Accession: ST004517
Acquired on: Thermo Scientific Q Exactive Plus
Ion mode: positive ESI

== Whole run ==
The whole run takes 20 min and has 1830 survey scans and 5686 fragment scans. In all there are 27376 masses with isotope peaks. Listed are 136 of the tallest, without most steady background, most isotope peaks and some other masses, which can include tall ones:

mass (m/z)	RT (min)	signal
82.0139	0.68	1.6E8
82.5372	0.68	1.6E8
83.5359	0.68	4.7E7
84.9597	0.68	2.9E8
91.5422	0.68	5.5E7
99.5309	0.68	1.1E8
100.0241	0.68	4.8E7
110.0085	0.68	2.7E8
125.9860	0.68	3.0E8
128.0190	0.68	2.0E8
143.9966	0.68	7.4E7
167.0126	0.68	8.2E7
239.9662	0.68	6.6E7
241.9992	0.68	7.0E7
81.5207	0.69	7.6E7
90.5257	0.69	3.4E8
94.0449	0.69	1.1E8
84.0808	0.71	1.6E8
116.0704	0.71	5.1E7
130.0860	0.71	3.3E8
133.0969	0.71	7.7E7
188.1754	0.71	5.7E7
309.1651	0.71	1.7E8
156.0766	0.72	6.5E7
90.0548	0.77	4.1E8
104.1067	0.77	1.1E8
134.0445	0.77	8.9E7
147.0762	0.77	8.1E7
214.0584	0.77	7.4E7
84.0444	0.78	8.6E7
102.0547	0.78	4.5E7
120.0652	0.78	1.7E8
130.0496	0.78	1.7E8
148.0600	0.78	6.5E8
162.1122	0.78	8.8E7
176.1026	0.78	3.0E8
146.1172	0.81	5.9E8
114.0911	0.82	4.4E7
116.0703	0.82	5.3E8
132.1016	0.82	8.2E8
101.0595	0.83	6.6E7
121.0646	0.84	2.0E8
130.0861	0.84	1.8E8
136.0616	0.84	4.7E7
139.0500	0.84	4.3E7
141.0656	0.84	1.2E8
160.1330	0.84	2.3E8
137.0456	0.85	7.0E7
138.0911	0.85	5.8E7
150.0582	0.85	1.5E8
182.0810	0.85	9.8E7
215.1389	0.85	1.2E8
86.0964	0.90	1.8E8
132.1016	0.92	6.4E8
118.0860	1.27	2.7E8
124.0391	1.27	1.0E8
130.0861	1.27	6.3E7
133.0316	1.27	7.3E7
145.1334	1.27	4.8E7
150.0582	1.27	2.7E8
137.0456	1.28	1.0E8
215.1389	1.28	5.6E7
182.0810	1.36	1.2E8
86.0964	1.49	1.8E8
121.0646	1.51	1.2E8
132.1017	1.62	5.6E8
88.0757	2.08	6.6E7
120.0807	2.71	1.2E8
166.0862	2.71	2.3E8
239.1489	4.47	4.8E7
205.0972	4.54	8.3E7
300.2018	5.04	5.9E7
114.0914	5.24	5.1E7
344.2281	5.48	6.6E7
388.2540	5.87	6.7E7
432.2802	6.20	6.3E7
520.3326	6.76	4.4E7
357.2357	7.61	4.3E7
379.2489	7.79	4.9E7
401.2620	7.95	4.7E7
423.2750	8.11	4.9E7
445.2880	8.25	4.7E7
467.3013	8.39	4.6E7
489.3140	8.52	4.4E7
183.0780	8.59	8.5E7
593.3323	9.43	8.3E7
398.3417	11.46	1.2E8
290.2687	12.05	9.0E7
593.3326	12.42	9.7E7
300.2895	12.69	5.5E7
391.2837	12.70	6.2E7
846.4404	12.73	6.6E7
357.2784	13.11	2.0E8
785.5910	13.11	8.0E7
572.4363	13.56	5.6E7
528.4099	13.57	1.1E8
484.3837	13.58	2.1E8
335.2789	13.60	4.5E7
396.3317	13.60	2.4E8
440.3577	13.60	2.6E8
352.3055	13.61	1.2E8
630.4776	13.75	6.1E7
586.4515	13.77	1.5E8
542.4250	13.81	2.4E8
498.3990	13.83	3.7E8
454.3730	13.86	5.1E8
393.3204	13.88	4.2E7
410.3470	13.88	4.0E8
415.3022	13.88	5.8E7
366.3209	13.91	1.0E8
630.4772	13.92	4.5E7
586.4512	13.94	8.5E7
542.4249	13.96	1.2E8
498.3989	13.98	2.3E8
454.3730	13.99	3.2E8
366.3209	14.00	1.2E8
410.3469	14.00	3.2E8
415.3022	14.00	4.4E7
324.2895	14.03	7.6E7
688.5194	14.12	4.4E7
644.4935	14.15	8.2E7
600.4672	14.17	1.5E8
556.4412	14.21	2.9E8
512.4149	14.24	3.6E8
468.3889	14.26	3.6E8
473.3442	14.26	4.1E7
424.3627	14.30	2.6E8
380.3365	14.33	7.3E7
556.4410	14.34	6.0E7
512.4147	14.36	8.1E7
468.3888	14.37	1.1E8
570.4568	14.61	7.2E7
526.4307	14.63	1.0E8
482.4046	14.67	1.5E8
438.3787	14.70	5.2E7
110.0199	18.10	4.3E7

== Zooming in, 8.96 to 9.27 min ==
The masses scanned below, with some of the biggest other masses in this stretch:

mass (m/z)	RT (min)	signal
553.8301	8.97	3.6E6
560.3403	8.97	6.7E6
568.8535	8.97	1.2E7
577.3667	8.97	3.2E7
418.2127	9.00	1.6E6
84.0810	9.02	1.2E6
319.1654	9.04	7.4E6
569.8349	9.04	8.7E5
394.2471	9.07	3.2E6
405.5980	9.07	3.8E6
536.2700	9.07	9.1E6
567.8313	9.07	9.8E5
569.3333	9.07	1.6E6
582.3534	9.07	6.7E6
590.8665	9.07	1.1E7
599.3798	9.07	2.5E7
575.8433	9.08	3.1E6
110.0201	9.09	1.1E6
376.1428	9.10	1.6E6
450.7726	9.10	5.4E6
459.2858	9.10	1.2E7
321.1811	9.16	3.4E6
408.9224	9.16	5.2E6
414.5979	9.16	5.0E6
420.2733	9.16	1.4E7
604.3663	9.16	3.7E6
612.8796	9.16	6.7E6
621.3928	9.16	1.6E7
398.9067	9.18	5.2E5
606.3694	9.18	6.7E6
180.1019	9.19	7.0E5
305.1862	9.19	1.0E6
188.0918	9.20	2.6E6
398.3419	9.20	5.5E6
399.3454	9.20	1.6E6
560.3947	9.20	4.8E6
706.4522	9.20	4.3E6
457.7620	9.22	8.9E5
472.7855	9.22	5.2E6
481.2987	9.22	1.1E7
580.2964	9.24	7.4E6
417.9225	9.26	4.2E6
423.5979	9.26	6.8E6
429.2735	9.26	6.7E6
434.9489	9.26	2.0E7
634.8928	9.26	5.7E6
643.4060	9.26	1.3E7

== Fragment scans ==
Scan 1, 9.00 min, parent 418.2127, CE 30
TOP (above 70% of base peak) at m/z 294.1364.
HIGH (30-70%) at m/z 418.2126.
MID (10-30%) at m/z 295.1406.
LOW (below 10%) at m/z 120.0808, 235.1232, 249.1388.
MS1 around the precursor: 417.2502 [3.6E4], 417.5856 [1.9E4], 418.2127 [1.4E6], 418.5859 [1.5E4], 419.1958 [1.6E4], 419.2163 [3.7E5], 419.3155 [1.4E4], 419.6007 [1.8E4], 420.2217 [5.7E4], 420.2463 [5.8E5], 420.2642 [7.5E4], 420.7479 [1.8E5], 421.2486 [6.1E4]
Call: Low-mass fragments fit 120.0808 C8H10N+. Ranked ion formulas (unconfirmed): C25H28N3O3+ 0.86. Top candidate: [M+H]+ of C25H27N3O3. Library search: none.

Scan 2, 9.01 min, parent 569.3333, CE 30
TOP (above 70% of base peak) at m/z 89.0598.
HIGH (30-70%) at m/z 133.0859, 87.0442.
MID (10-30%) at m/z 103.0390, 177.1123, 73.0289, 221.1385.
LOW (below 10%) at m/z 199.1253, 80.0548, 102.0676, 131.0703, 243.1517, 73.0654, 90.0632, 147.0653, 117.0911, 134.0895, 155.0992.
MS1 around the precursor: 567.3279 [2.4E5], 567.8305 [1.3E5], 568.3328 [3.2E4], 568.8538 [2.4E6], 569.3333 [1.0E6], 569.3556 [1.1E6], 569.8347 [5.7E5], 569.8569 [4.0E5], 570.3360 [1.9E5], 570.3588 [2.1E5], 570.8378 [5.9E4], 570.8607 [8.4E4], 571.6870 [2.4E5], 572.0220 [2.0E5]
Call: Low-mass fragments fit 131.0703 C6H11O3+, 103.0390 C4H7O3+, 89.0598 C4H9O2+, 87.0442 C4H7O2+, 73.0289 C3H5O2+. No confident formula. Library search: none. The spectrum may be mixed.

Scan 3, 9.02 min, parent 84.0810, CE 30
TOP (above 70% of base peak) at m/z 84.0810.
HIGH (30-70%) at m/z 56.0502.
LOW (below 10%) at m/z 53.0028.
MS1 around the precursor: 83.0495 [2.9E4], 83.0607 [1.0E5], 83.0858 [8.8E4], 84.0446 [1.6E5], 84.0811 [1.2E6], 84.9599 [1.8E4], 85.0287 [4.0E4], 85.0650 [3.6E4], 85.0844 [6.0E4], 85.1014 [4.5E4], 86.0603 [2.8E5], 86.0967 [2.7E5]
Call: Precursor loses C2H4 to 56.0502. Best ion formula, uncertain: C5H10N+. Estimated probability 0.72.

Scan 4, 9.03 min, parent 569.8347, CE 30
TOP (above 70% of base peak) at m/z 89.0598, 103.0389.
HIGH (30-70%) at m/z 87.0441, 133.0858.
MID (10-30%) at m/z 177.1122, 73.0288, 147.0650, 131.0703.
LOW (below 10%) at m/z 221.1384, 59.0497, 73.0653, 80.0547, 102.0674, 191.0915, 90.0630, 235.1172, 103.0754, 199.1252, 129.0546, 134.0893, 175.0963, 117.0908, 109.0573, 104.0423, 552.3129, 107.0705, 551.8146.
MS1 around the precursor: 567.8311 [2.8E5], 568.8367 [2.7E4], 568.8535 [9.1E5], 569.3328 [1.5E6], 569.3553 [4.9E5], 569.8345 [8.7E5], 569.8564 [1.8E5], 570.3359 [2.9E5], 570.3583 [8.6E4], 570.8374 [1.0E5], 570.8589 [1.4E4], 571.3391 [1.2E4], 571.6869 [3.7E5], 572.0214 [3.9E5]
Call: Low-mass fragments fit 131.0703 C6H11O3+, 103.0389 C4H7O3+, 89.0598 C4H9O2+, 87.0441 C4H7O2+, 73.0288 C3H5O2+. No confident formula. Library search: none. The spectrum may be mixed.

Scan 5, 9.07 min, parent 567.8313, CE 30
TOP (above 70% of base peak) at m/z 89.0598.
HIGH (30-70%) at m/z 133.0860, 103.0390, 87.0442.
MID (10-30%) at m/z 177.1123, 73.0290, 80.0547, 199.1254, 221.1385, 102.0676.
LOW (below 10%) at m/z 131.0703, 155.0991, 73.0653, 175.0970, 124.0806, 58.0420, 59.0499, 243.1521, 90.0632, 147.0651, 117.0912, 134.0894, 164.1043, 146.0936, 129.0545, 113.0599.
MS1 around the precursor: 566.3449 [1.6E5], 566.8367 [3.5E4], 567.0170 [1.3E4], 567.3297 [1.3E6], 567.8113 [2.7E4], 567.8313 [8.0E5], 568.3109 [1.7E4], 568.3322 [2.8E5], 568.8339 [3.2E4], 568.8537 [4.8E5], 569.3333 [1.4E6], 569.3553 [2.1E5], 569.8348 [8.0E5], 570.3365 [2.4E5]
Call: Low-mass fragments fit 131.0703 C6H11O3+, 103.0390 C4H7O3+, 89.0598 C4H9O2+, 87.0442 C4H7O2+, 73.0290 C3H5O2+. No confident formula. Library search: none. The spectrum may be mixed.

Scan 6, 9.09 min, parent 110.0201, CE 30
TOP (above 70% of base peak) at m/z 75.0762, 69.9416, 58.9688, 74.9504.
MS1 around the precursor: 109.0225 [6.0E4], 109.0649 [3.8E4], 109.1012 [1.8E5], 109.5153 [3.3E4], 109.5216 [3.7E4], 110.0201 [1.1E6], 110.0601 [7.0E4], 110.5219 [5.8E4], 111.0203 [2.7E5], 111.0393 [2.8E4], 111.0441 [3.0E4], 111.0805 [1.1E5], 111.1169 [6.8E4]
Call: Likely inorganic or metal-containing ion. Estimated probability 0.65.

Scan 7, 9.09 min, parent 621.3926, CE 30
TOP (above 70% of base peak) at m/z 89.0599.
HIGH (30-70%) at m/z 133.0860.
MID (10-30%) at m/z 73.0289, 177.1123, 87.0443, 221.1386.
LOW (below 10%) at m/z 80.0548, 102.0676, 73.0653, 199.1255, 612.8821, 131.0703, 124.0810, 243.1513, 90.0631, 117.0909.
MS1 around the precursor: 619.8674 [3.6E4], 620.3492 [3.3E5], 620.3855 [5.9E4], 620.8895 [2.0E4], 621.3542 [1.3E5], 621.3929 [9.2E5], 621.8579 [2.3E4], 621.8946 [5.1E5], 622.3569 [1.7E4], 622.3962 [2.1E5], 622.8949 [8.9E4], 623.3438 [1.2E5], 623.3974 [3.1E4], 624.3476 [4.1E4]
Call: Likely multiply charged ion. This ion alone may not settle the call. Estimated probability 0.90.

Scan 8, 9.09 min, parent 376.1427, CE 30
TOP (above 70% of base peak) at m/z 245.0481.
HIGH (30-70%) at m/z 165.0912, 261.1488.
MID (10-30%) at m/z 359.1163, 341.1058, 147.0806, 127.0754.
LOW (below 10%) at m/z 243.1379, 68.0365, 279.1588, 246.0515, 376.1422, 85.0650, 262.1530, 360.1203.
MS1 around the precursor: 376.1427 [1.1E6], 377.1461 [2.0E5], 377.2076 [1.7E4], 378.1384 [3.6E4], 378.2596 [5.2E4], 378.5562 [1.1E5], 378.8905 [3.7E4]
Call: Precursor loses NH3 to 359.1163, H2O + NH3 to 341.1058. [M+NH4]+ of C16H22O7S; best candidate, uncertain: Cc1c(C)c2c(c(C)c1OS(=O)(=O)O)CCC(C)(CCC(=O)O)O2. Estimated probability 0.54.
Structure candidates for C16H22O7S [M+NH4]+, most likely first:
  0.54 Cc1c(C)c2c(c(C)c1OS(=O)(=O)O)CCC(C)(CCC(=O)O)O2
  0.14 Cc1c(C)c(OS(=O)(=O)O)c(C)c(CCC2(C)CCC(=O)O2)c1O
  0.32 something else

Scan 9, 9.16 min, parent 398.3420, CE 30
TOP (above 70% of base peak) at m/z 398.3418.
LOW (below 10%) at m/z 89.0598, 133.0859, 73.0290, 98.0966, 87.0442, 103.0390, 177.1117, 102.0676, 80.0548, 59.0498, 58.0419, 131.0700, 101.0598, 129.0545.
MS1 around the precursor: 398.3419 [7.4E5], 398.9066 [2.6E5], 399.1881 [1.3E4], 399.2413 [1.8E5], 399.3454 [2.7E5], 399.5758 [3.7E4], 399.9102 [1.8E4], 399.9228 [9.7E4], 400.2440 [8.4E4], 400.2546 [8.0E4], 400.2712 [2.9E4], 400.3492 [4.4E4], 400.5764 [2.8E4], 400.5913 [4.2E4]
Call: Low-mass fragments fit 103.0390 C4H7O3+, 98.0966 C6H12N+, 89.0598 C4H9O2+, 87.0442 C4H7O2+, 73.0290 C3H5O2+. No confident formula. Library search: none.

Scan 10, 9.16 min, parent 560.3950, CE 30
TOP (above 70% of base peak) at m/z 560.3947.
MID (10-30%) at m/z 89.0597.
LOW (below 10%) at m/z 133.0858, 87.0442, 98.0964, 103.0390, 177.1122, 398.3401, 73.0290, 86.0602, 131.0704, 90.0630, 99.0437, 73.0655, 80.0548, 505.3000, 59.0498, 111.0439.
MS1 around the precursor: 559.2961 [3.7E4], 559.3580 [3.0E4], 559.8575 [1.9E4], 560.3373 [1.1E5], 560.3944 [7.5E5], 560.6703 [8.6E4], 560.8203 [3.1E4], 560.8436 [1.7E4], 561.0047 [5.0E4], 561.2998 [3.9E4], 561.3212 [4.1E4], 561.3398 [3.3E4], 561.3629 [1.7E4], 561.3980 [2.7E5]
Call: C33H54NO6+; most likely C33H53NO6 as [M+H]+. No structure assigned. Estimated probability 0.73.

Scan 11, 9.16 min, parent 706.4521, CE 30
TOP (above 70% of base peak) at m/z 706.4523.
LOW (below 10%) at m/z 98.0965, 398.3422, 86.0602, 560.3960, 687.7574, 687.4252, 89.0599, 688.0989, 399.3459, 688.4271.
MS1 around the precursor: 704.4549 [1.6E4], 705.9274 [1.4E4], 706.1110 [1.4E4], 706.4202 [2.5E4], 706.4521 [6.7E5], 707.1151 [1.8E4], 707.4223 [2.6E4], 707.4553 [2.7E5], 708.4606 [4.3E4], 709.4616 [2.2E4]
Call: Precursor loses C6H10O4 to 560.3960. Assigned ions: 560.3960 C33H54NO6+, 398.3422 C27H44NO+, 98.0965 C6H12N+, 86.0602 C4H8NO+. [M+H]+ of C39H63NO10; probably beta-Chaconine, CC1CCC2C(C)C3C(CC4C5CC=C6CC(OC7OC(CO)C(O)C(O)C7OC7OC(C)C(O)C(O)C7O)CCC6(C)C5CCC43C)N2C1 or a near isomer. Estimated probability 0.72.
Structure candidates for C39H63NO10 [M+H]+, most likely first:
  0.17 beta-Chaconine, CC1CCC2C(C)C3C(CC4C5CC=C6CC(OC7OC(CO)C(O)C(O)C7OC7OC(C)C(O)C(O)C7O)CCC6(C)C5CCC43C)N2C1
  0.08 CC1CCC(C(C)C2(C)CCC3C2=CCC2C3CC=C3CC(OC4OC(CO)C(O)C(O)C4OC4OC(C)C(O)C(O)C4O)CCC32C)NC1
  0.06 beta2-Chaconine, CC1CCC2C(C)C3C(CC4C5CC=C6CC(OC7OC(CO)C(OC8OC(C)C(O)C(O)C8O)C(O)C7O)CCC6(C)C5CCC43C)N2C1
  0.04 CC1CCC2C(C)C3C(CC4C5CC=C6CC(OC7OC(COC8OC(C)C(O)C(O)C8O)C(O)C(O)C7O)CCC6(C)C5CCC43C)N2C1 (in silico)
  0.65 something else

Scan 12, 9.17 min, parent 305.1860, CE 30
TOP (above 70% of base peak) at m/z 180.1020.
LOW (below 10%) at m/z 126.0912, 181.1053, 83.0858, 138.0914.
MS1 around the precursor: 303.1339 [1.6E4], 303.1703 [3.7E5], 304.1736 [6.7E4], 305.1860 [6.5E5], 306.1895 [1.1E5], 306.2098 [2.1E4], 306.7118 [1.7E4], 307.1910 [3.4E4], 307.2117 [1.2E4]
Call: Ion C17H25N2O3+; neutral C17H24N2O3, RDBE 7; structure open.

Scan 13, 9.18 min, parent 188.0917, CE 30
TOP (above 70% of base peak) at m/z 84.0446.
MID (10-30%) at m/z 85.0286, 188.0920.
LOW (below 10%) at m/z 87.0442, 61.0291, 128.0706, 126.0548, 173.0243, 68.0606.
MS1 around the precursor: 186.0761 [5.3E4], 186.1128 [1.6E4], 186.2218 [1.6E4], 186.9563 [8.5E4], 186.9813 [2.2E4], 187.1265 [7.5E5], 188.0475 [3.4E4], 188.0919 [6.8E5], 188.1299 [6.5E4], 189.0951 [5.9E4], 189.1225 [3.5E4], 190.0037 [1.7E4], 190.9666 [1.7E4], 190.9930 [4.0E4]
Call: Fragments: 85.0286 C4H5O2+, 84.0446 C4H6NO+. Ion formula C8H14NO4+; adduct and structure open. Estimated probability 1.00.

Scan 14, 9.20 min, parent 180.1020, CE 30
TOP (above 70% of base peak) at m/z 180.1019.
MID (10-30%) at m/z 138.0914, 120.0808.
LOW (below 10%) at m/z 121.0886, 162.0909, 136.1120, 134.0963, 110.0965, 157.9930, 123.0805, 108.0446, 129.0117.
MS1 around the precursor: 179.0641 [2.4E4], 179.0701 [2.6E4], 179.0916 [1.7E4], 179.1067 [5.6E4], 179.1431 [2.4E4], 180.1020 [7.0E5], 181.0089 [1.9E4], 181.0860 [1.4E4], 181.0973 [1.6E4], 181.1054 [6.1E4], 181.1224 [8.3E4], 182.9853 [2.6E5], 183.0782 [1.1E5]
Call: Peaks explained: 162.0909 C10H12NO+, 138.0914 C8H12NO+, 136.1120 C9H14N+, 120.0808 C8H10N+. Ion formula C10H14NO2+; adduct and structure open. Estimated probability 0.99.

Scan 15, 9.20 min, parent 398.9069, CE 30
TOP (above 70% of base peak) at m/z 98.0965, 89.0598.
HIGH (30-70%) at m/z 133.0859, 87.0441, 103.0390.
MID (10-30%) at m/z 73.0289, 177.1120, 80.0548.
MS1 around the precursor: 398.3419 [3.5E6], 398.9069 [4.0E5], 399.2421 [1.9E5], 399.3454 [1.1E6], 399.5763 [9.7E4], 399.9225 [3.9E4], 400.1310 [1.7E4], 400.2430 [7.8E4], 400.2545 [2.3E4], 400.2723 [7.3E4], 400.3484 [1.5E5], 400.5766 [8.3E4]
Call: Low-mass fragments fit 103.0390 C4H7O3+, 98.0965 C6H12N+, 89.0598 C4H9O2+, 87.0441 C4H7O2+, 73.0289 C3H5O2+. No confident formula. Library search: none. The spectrum may be mixed.

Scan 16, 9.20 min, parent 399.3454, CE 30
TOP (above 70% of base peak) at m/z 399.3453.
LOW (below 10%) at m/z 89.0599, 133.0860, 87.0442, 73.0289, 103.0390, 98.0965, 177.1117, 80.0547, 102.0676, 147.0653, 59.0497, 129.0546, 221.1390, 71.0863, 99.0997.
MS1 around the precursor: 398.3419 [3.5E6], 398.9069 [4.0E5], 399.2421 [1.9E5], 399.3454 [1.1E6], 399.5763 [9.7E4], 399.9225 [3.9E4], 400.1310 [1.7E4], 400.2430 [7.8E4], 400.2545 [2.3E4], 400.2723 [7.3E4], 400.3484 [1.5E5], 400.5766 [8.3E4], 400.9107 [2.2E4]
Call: Low-mass fragments fit 103.0390 C4H7O3+, 98.0965 C6H12N+, 89.0599 C4H9O2+, 87.0442 C4H7O2+, 73.0289 C3H5O2+. No confident formula. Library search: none.

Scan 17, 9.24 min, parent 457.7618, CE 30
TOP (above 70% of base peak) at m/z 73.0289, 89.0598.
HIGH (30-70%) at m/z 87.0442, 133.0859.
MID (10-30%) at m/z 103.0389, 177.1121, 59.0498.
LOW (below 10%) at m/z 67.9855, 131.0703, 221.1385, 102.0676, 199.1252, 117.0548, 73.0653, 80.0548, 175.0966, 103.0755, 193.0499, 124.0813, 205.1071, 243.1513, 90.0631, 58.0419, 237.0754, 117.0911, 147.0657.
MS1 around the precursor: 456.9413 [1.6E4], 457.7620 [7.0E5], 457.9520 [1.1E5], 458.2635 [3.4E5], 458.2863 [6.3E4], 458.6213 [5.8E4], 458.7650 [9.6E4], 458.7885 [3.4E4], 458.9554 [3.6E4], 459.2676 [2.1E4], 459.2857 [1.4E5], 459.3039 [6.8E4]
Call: Low-mass fragments fit 103.0389 C4H7O3+, 89.0598 C4H9O2+, 87.0442 C4H7O2+, 73.0289 C3H5O2+, 59.0498 C3H7O+. No confident formula. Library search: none.

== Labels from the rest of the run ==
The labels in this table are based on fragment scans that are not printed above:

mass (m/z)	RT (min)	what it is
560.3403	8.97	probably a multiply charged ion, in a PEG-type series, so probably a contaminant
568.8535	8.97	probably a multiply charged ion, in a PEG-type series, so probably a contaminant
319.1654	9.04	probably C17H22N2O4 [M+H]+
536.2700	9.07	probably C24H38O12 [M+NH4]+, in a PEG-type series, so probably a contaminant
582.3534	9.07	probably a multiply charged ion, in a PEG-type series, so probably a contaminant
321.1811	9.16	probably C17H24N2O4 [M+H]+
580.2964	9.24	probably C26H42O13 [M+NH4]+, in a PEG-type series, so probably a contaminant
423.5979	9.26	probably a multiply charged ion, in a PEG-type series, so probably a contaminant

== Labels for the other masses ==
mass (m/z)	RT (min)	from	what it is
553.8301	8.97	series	probably an ethoxylated polymer, in a series with steps of C2H4O
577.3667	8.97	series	probably an ethoxylated polymer, in a series with steps of C2H4O
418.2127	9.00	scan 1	unknown
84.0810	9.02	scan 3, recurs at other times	tentatively C5H10N+ (perhaps background, or a peak's tail)
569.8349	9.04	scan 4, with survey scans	probably an isotope peak of 569.3333
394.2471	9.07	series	probably an ethoxylated polymer, in a series with steps of C2H4O
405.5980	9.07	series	probably an ethoxylated polymer, in a series with steps of C2H4O
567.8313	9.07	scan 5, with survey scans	probably an isotope peak of 567.3299
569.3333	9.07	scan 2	unknown
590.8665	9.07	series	probably an ethoxylated polymer, in a series with steps of C2H4O
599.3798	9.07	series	probably an ethoxylated polymer, in a series with steps of C2H4O
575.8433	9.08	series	probably an ethoxylated polymer, in a series with steps of C2H4O
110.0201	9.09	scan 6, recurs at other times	probably an inorganic or metal-containing ion (perhaps background, or a peak's tail)
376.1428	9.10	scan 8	tentatively Cc1c(C)c2c(c(C)c1OS(=O)(=O)O)CCC(C)(CCC(=O)O)O2, C16H22O7S [M+NH4]+
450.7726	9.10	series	probably an ethoxylated polymer, in a series with steps of C2H4O
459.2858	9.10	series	probably an ethoxylated polymer, in a series with steps of C2H4O
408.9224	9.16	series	probably an ethoxylated polymer, in a series with steps of C2H4O
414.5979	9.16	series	probably an ethoxylated polymer, in a series with steps of C2H4O
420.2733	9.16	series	probably an ethoxylated polymer, in a series with steps of C2H4O
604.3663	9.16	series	probably an ethoxylated polymer, in a series with steps of C2H4O
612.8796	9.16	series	probably an ethoxylated polymer, in a series with steps of C2H4O
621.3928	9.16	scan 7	probably a multiply charged ion, in a PEG-type series, so probably a contaminant
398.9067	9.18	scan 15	unknown
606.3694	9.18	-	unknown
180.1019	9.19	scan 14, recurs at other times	C10H14NO2+ (perhaps background, or a peak's tail)
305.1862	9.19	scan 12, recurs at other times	C17H25N2O3+ (perhaps background, or a peak's tail)
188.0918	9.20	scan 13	C8H14NO4+
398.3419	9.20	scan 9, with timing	probably an in-source fragment of the molecule that gives 706.4522 (likely beta-Chaconine or an isomer)
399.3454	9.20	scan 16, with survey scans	probably an isotope peak of 398.3419
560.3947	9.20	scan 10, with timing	C33H54NO6+, probably an in-source fragment of the molecule that gives 706.4522 (likely beta-Chaconine or an isomer)
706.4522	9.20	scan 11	likely beta-Chaconine or an isomer, C39H63NO10 [M+H]+
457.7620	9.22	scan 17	unknown
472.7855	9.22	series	probably an ethoxylated polymer, in a series with steps of C2H4O
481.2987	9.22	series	probably an ethoxylated polymer, in a series with steps of C2H4O
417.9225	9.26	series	probably an ethoxylated polymer, in a series with steps of C2H4O
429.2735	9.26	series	probably an ethoxylated polymer, in a series with steps of C2H4O
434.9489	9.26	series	probably an ethoxylated polymer, in a series with steps of C2H4O
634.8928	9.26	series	probably an ethoxylated polymer, in a series with steps of C2H4O
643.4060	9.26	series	probably an ethoxylated polymer, in a series with steps of C2H4O

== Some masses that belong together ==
- At 9.20 min, 3 masses probably come from one molecule, likely beta-Chaconine or an isomer (C39H63NO10): 706.4522 [M+H]+, 398.3419 fragment and 560.3947 fragment.